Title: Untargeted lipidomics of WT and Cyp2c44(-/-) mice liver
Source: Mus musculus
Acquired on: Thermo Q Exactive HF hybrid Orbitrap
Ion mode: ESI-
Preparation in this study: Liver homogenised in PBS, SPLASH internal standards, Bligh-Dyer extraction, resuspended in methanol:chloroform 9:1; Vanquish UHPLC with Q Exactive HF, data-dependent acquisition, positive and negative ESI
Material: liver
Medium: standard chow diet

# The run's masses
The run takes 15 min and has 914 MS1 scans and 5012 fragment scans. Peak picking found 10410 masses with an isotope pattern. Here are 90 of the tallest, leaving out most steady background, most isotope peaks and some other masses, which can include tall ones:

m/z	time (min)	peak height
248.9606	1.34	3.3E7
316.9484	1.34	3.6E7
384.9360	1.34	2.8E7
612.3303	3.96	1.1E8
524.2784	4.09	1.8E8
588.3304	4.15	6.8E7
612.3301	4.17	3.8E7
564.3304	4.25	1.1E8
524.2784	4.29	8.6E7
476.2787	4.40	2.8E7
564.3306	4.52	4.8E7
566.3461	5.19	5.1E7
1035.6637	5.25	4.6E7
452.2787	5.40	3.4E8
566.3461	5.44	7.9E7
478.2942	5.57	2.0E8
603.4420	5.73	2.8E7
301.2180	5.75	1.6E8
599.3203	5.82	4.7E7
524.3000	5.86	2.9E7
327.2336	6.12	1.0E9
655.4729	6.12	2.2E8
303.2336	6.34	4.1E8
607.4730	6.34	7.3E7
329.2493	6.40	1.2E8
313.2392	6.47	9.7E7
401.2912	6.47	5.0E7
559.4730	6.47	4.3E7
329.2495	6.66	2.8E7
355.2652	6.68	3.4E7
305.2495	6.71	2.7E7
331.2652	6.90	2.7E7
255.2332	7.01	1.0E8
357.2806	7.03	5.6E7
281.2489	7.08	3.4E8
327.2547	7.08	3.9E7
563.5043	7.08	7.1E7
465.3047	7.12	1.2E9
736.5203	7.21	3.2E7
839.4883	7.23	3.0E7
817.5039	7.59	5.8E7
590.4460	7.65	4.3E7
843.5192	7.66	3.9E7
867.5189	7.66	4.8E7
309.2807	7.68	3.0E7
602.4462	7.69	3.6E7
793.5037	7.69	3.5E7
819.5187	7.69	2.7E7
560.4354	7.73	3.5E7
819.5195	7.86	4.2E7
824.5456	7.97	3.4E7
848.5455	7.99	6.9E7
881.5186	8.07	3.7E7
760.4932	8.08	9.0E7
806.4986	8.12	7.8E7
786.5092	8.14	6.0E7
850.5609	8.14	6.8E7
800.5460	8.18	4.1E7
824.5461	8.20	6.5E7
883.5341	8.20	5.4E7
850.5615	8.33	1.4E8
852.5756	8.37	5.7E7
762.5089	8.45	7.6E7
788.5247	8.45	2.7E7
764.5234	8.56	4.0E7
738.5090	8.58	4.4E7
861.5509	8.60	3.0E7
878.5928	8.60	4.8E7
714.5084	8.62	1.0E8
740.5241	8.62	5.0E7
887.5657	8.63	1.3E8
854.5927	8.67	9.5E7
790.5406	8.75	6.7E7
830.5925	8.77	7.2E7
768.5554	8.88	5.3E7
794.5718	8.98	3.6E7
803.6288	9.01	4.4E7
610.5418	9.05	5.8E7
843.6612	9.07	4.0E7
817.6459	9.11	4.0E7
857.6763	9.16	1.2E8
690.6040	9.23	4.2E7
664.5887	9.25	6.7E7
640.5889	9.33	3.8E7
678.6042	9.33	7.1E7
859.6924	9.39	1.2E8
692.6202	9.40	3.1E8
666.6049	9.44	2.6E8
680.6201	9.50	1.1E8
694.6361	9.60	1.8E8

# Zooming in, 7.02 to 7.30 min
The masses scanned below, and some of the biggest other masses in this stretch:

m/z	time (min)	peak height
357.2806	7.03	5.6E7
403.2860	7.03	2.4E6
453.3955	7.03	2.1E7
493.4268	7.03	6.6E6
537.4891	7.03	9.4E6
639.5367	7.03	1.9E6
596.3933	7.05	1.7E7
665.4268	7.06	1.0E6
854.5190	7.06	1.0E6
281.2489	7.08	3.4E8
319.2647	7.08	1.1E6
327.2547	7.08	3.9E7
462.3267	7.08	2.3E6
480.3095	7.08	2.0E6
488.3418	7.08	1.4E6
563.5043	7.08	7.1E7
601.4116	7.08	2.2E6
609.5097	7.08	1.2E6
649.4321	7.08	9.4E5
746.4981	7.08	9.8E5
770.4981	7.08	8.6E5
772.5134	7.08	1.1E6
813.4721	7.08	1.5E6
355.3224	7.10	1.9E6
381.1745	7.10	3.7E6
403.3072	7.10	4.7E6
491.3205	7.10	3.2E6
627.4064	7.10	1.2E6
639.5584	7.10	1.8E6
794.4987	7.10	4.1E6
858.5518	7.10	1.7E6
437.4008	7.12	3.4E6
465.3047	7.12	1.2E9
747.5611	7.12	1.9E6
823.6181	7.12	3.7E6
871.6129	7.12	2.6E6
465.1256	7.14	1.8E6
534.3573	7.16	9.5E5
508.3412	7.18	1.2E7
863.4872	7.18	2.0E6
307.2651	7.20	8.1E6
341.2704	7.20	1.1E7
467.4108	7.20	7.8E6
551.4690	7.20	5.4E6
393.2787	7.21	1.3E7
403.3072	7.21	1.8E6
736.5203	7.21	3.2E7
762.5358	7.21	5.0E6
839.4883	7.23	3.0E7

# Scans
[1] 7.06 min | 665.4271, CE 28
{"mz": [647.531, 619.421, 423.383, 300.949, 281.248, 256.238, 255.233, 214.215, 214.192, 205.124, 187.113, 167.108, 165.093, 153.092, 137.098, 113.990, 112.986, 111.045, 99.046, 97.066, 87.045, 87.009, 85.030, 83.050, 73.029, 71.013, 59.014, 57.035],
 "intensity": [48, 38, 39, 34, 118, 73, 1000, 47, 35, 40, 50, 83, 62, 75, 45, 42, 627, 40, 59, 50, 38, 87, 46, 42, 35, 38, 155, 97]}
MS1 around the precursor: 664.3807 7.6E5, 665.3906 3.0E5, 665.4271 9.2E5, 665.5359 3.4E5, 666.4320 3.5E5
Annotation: Tentative composition C37H61O10-. The spectrum may be mixed.
Peak assignments: 57.035 C3H5O- | 59.014 C2H3O2- | 83.050 C5H7O- | 85.030 C4H5O2- | 87.009 C3H3O3- | 97.066 C6H9O- | 99.046 C5H7O2- | 111.045 C6H7O2- | 137.098 C9H13O- | 153.092 C9H13O2- | 165.093 C10H13O2- | 167.108 C10H15O2- | 187.113 C13H15O- | 205.124 C13H17O2- | 255.233 C16H31O2- | 281.248 C18H33O2-

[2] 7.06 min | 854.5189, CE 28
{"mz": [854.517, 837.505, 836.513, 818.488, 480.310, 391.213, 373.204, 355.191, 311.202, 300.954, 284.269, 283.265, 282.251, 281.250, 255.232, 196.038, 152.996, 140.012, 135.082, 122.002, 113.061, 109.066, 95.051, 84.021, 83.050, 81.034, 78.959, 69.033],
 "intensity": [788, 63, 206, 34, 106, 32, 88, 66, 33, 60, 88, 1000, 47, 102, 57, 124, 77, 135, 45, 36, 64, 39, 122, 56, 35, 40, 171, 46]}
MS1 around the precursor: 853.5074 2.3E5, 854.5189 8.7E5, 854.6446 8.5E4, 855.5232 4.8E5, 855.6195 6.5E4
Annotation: Tentatively the lipid PE 40:6;O4 (C45H78NO12P, [M-H]-).
Peak assignments: 78.959 O3P- | 81.034 C5H5O- | 95.051 C6H7O- | 113.061 C6H9O2- | 135.082 C9H11O- | 140.012 C2H7NO4P- | 152.996 C3H6O5P- | 196.038 C5H11NO5P- | 255.232 C16H31O2- | 281.250 C18H33O2- | 283.265 C18H35O2- | 373.204 C22H29O5- | 480.310 C23H47NO7P- | 836.513 C45H75NO11P- | 854.517 C45H77NO12P- (precursor)

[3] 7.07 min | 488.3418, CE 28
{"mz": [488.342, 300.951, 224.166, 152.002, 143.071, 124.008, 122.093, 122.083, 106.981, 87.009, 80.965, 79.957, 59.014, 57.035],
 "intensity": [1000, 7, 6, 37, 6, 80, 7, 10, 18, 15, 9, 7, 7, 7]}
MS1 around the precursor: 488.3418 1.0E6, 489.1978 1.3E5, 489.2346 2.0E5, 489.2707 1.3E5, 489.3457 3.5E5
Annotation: Tentatively the lipid FA 24:1;O amide of taurine (C26H51NO5S, [M-H]-).
Peak assignments: 57.035 C3H5O- | 59.014 C2H3O2- | 80.965 HO3S- | 87.009 C3H3O3- | 106.981 C2H3O3S- | 122.083 C4H12NO3- | 124.008 C2H6NO3S- | 143.071 C7H11O3- | 152.002 C3H6NO4S- | 224.166 C13H22NO2- | 488.342 C26H50NO5S- (precursor)

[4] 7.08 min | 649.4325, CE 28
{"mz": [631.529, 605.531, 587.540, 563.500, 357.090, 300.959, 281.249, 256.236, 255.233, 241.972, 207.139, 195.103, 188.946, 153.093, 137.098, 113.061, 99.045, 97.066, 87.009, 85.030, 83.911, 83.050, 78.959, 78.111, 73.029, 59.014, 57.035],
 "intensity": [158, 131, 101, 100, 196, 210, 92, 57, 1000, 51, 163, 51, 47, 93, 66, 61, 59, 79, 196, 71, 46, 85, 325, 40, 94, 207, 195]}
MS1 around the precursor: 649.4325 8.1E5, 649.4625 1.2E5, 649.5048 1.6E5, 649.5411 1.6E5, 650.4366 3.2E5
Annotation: Tentative composition C37H61O9-. A better scan would help confirm this.
Peak assignments: 57.035 C3H5O- | 59.014 C2H3O2- | 73.029 C3H5O2- | 83.050 C5H7O- | 85.030 C4H5O2- | 87.009 C3H3O3- | 97.066 C6H9O- | 99.045 C5H7O2- | 113.061 C6H9O2- | 137.098 C9H13O- | 153.093 C9H13O2- | 195.103 C11H15O3- | 207.139 C13H19O2- | 255.233 C16H31O2- | 281.249 C18H33O2-

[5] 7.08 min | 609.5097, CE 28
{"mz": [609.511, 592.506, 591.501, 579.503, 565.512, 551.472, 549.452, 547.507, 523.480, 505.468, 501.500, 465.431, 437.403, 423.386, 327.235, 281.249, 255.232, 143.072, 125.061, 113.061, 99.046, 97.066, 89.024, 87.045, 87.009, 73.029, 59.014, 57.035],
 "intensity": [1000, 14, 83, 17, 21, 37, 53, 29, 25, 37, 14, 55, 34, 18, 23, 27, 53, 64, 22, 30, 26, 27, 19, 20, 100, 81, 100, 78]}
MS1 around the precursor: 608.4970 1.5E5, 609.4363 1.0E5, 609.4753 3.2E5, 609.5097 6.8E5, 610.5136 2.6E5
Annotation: Tentative composition C37H69O6-. Another ion of the same compound would help confirm this.
Peak assignments: 57.035 C3H5O- | 59.014 C2H3O2- | 73.029 C3H5O2- | 87.009 C3H3O3- | 87.045 C4H7O2- | 89.024 C3H5O3- | 97.066 C6H9O- | 99.046 C5H7O2- | 113.061 C6H9O2- | 125.061 C7H9O2- | 143.072 C7H11O3- | 281.249 C18H33O2- | 423.386 C27H51O3- | 437.403 C28H53O3- | 465.431 C30H57O3- | 549.452 C34H61O5- | 591.501 C37H67O5- | 609.511 C37H69O6- (precursor)

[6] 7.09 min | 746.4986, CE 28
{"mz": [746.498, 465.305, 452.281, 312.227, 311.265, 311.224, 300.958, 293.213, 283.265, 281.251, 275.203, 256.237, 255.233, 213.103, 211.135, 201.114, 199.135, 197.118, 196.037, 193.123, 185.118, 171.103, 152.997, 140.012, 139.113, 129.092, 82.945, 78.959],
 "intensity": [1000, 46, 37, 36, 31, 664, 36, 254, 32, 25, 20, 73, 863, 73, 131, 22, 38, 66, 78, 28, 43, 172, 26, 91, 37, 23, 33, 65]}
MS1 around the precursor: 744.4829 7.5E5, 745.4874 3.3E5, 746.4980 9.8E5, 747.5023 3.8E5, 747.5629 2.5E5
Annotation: Ion C39H73NO10P-, likely [M-H]- of C39H74NO10P; structure open.
Peak assignments: 78.959 O3P- | 139.113 C9H15O- | 140.012 C2H7NO4P- | 171.103 C9H15O3- | 185.118 C10H17O3- | 196.037 C5H11NO5P- | 197.118 C11H17O3- | 199.135 C11H19O3- | 211.135 C12H19O3- | 255.233 C16H31O2- | 293.213 C18H29O3- | 311.224 C18H31O4- | 746.498 C39H73NO10P- (precursor)

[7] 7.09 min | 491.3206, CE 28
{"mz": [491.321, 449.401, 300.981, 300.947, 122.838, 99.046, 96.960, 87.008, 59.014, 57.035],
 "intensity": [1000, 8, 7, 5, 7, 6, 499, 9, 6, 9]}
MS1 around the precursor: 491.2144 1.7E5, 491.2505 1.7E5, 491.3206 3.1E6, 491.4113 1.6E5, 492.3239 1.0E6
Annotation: Ion C29H47O4S-, likely [M-H]- of C29H48O4S; structure open.
Possible structures for C29H48O4S [M-H]- (probability): Hymenosulfate, CC(=CC(C)C1CCC2C3CC=C4CC(OS(=O)(=O)O)CCC4(C)C3CCC12C)C(C)C(C)C: 0.10 | none of these: 0.90
Peak assignments: 96.960 HO4S- | 491.321 C29H47O4S- (precursor)

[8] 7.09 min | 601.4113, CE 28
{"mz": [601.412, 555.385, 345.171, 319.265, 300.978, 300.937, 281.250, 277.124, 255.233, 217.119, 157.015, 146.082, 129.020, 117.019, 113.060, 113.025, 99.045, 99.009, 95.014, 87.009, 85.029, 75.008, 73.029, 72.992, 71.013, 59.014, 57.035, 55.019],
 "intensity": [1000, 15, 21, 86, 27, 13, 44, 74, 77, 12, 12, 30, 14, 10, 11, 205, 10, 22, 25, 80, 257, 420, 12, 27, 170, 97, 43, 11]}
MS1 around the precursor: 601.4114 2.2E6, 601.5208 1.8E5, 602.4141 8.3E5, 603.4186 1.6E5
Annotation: Tentative composition C36H57O7-.
Peak assignments: 57.035 C3H5O- | 59.014 C2H3O2- | 71.013 C3H3O2- | 72.992 C2HO3- | 75.008 C2H3O3- | 85.029 C4H5O2- | 87.009 C3H3O3- | 95.014 C5H3O2- | 99.009 C4H3O3- | 113.025 C5H5O3- | 255.233 C16H31O2- | 277.124 C19H17O2- | 281.250 C18H33O2- | 319.265 C21H35O2- | 345.171 C20H25O5- | 601.412 C36H57O7- (precursor)

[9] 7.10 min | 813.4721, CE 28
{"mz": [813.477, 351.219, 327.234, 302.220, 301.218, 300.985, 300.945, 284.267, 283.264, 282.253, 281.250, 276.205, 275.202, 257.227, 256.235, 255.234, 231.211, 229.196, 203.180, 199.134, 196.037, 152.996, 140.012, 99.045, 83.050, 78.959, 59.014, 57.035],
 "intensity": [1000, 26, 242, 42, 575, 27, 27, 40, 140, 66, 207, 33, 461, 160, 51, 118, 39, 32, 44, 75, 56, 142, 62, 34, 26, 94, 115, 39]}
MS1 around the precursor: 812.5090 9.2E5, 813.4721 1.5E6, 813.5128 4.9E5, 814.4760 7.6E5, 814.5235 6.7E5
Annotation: Level 3: PG 40:10 | C46H71O10P | [M-H]-. Sum composition; the individual chains are not resolved.
Peak assignments: 57.035 C3H5O- | 59.014 C2H3O2- | 78.959 O3P- | 83.050 C5H7O- | 99.045 C5H7O2- | 140.012 C6H4O4-• | 152.996 C3H6O5P- | 199.134 C11H19O3- | 203.180 C15H23- | 229.196 C17H25- | 255.234 C16H31O2- | 257.227 C19H29- | 275.202 C18H27O2- | 281.250 C18H33O2- | 283.264 C18H35O2- | 301.218 C20H29O2- | 327.234 C22H31O2- | 351.219 C20H31O5- | 813.477 C46H70O10P- (precursor)

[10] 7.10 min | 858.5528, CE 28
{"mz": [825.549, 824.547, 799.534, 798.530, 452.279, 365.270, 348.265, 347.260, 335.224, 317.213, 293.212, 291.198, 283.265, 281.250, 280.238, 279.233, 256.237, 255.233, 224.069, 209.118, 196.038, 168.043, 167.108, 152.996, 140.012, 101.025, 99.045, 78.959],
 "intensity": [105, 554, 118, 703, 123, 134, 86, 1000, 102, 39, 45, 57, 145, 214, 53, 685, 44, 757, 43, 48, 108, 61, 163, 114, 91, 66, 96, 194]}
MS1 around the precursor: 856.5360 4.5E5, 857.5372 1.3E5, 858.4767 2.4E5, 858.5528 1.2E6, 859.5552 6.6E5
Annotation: Mass differences fit C2H4O2 to 798.530. By mass alone: 101.025 C4H5O3-, 99.045 C5H7O2-.

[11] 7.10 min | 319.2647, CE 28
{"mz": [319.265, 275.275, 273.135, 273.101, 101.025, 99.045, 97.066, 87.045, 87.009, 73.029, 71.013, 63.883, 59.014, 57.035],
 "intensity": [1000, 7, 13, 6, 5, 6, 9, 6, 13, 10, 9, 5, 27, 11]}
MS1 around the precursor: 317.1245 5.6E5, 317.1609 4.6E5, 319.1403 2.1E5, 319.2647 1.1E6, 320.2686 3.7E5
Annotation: Comes out with scan 8, which has this ion among its fragments, so it may be a piece broken off in the ion source. Without that clue: Tentative composition C21H35O2-.
Possible structures for C21H36O2 [M-H]- (probability): CC(C)C1(C)CCC2C(CCC3C(C)(C(=O)O)CCCC23C)C1: 0.07 | CC(C)C1CCC2C(C)(CCC3C(C)(C(=O)O)CCCC23C)C1: 0.03 | none of these: 0.90
Peak assignments: 57.035 C3H5O- | 59.014 C2H3O2- | 71.013 C3H3O2- | 73.029 C3H5O2- | 87.045 C4H7O2- | 97.066 C6H9O- | 99.045 C5H7O2- | 275.275 C20H35- | 319.265 C21H35O2- (precursor)

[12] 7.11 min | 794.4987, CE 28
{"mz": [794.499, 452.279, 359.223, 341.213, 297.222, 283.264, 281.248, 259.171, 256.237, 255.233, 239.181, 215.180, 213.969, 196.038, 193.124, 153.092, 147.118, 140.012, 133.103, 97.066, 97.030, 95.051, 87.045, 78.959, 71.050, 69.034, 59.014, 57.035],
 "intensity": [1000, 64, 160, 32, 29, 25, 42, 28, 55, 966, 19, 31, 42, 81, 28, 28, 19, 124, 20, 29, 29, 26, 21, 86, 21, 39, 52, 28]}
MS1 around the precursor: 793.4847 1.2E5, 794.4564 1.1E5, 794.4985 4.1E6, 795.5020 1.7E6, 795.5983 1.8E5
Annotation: Ion C43H73NO10P-, likely [M-H]- of C43H74NO10P; structure open.
Peak assignments: 59.014 C2H3O2- | 78.959 O3P- | 140.012 C2H7NO4P- | 196.038 C5H11NO5P- | 255.233 C16H31O2- | 281.248 C18H33O2- | 359.223 C22H31O4- | 794.499 C43H73NO10P- (precursor)

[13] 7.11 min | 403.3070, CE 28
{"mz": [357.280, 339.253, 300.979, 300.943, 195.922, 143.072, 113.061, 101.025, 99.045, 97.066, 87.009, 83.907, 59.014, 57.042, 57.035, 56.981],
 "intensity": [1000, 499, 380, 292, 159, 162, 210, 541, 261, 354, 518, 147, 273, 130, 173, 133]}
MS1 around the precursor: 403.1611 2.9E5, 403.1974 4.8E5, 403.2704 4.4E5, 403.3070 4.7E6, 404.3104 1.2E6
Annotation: Tentative composition C22H43O6-.
Peak assignments: 57.035 C3H5O- | 59.014 C2H3O2- | 87.009 C3H3O3- | 97.066 C6H9O- | 99.045 C5H7O2- | 101.025 C4H5O3- | 113.061 C6H9O2- | 143.072 C7H11O3- | 339.253 C20H35O4-

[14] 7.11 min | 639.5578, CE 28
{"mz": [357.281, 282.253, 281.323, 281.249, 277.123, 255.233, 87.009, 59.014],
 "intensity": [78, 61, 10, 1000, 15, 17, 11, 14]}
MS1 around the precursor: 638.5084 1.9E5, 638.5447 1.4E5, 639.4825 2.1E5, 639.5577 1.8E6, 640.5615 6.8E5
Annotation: Tentative composition C39H75O6-. A better scan would help confirm this.
Peak assignments: 281.249 C18H33O2-

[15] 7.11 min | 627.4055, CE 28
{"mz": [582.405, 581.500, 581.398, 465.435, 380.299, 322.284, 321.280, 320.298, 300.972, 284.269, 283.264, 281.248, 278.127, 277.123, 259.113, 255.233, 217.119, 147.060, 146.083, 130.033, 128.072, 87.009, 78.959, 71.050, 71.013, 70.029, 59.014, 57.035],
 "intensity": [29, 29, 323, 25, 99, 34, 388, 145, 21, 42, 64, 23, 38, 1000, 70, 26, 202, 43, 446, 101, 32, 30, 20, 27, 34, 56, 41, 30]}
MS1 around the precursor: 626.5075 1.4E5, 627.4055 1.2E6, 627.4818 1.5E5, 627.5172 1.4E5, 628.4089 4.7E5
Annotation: Mass differences fit CH2O2 to 581.398. By mass alone: 146.083 C6H12NO3-.

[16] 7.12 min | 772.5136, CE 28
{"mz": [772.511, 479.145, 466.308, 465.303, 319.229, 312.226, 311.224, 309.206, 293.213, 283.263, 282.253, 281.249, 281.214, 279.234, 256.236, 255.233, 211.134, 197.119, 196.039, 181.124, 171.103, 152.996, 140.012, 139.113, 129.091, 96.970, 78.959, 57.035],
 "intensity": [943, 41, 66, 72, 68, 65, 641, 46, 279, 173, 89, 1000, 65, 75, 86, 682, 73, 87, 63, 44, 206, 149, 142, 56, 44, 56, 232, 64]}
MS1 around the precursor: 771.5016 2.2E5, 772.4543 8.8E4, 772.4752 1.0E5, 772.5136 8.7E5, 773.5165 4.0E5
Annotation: Probably PE 36:3;O2, C41H76NO10P, as [M-H]-.
Peak assignments: 57.035 C3H5O- | 78.959 O3P- | 96.970 H2O4P- | 129.091 C7H13O2- | 139.113 C9H15O- | 140.012 C2H7NO4P- | 152.996 C3H6O5P- | 171.103 C9H15O3- | 181.124 C11H17O2- | 196.039 C5H11NO5P- | 197.119 C11H17O3- | 211.134 C12H19O3- | 255.233 C16H31O2- | 279.234 C18H31O2- | 281.249 C18H33O2- | 293.213 C18H29O3- | 309.206 C18H29O4- | 311.224 C18H31O4- | 319.229 C20H31O3- | 466.308 C26H45NO4P- | 772.511 C41H75NO10P- (precursor)

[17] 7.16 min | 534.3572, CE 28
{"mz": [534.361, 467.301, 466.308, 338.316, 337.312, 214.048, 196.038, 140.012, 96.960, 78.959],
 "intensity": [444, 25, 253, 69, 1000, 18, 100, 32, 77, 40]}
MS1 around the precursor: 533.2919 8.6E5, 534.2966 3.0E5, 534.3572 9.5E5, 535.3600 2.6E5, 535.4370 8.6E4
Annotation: lysophosphatidylethanolamine; LPE 22:1; C27H54NO7P; [M-H]-. The chain is known only by its carbons and double bonds.
Peak assignments: 78.959 O3P- | 196.038 C5H11NO5P- | 337.312 C22H41O2- | 466.308 C26H45NO4P- | 534.361 C27H53NO7P- (precursor)

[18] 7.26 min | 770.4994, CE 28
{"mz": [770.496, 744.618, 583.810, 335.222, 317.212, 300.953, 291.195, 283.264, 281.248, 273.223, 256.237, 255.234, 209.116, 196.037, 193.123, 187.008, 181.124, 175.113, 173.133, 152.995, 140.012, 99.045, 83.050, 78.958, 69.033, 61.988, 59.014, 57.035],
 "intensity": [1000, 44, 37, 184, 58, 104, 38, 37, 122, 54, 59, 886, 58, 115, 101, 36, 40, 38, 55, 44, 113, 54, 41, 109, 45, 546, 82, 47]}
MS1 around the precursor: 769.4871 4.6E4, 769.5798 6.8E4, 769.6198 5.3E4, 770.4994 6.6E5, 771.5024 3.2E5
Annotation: Ion formula C41H73NO10P-; adduct and structure open.
Peak assignments: 57.035 C3H5O- | 59.014 C2H3O2- | 78.958 O3P- | 83.050 C5H7O- | 99.045 C5H7O2- | 140.012 C2H7NO4P- | 152.995 C3H6O5P- | 173.133 C13H17- | 175.113 C12H15O- | 181.124 C11H17O2- | 193.123 C12H17O2- | 196.037 C9H8O5-• | 255.234 C16H31O2- | 273.223 C19H29O- | 281.248 C18H33O2- | 283.264 C18H35O2- | 317.212 C20H29O3- | 335.222 C20H31O4- | 770.496 C41H73NO10P- (precursor)

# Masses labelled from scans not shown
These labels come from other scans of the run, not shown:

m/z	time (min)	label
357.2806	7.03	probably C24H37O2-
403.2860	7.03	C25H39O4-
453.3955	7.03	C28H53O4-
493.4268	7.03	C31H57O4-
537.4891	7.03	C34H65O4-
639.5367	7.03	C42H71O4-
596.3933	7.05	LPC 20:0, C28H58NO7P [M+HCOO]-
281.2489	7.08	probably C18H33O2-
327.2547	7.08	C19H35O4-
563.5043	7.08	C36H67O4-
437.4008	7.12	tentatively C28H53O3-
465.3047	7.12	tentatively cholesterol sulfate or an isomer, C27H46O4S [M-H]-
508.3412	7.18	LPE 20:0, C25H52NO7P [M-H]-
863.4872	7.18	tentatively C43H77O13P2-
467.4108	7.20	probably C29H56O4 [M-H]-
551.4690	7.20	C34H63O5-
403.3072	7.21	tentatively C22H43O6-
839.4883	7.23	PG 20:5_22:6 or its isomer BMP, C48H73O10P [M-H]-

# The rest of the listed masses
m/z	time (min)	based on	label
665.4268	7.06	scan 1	tentatively C37H61O10- (the spectrum may be mixed)
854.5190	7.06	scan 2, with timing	tentatively PE 40:6;O4, C45H78NO12P [M-H]-, though it may just be [M-H+CH3COONa]- of the molecule that gives 772.5134 (likely PE 36:3;O2)
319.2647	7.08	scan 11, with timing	C21H35O2-, probably an in-source fragment of the molecule that gives 601.4116 (tentatively C36H57O7-)
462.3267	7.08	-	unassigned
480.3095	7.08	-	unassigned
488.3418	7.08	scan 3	tentatively FA 24:1;O amide of taurine, C26H51NO5S [M-H]-
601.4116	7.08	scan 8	tentatively C36H57O7-
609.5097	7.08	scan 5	tentatively C37H69O6-
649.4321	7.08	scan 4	tentatively C37H61O9-
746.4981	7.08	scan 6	probably C39H74NO10P [M-H]-
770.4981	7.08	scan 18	C41H73NO10P-
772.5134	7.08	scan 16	likely PE 36:3;O2, C41H76NO10P [M-H]-
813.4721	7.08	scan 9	PG 40:10 or its isomer BMP, C46H71O10P [M-H]-
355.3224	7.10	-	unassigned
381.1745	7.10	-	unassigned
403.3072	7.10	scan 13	tentatively C22H43O6-
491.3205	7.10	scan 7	probably C29H48O4S [M-H]-
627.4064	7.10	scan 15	unassigned
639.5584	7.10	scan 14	tentatively C39H75O6-
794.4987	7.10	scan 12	probably C43H74NO10P [M-H]-
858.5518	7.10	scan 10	unassigned
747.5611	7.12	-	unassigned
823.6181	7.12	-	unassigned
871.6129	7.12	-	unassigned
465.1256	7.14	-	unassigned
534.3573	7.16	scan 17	LPE 22:1, C27H54NO7P [M-H]-
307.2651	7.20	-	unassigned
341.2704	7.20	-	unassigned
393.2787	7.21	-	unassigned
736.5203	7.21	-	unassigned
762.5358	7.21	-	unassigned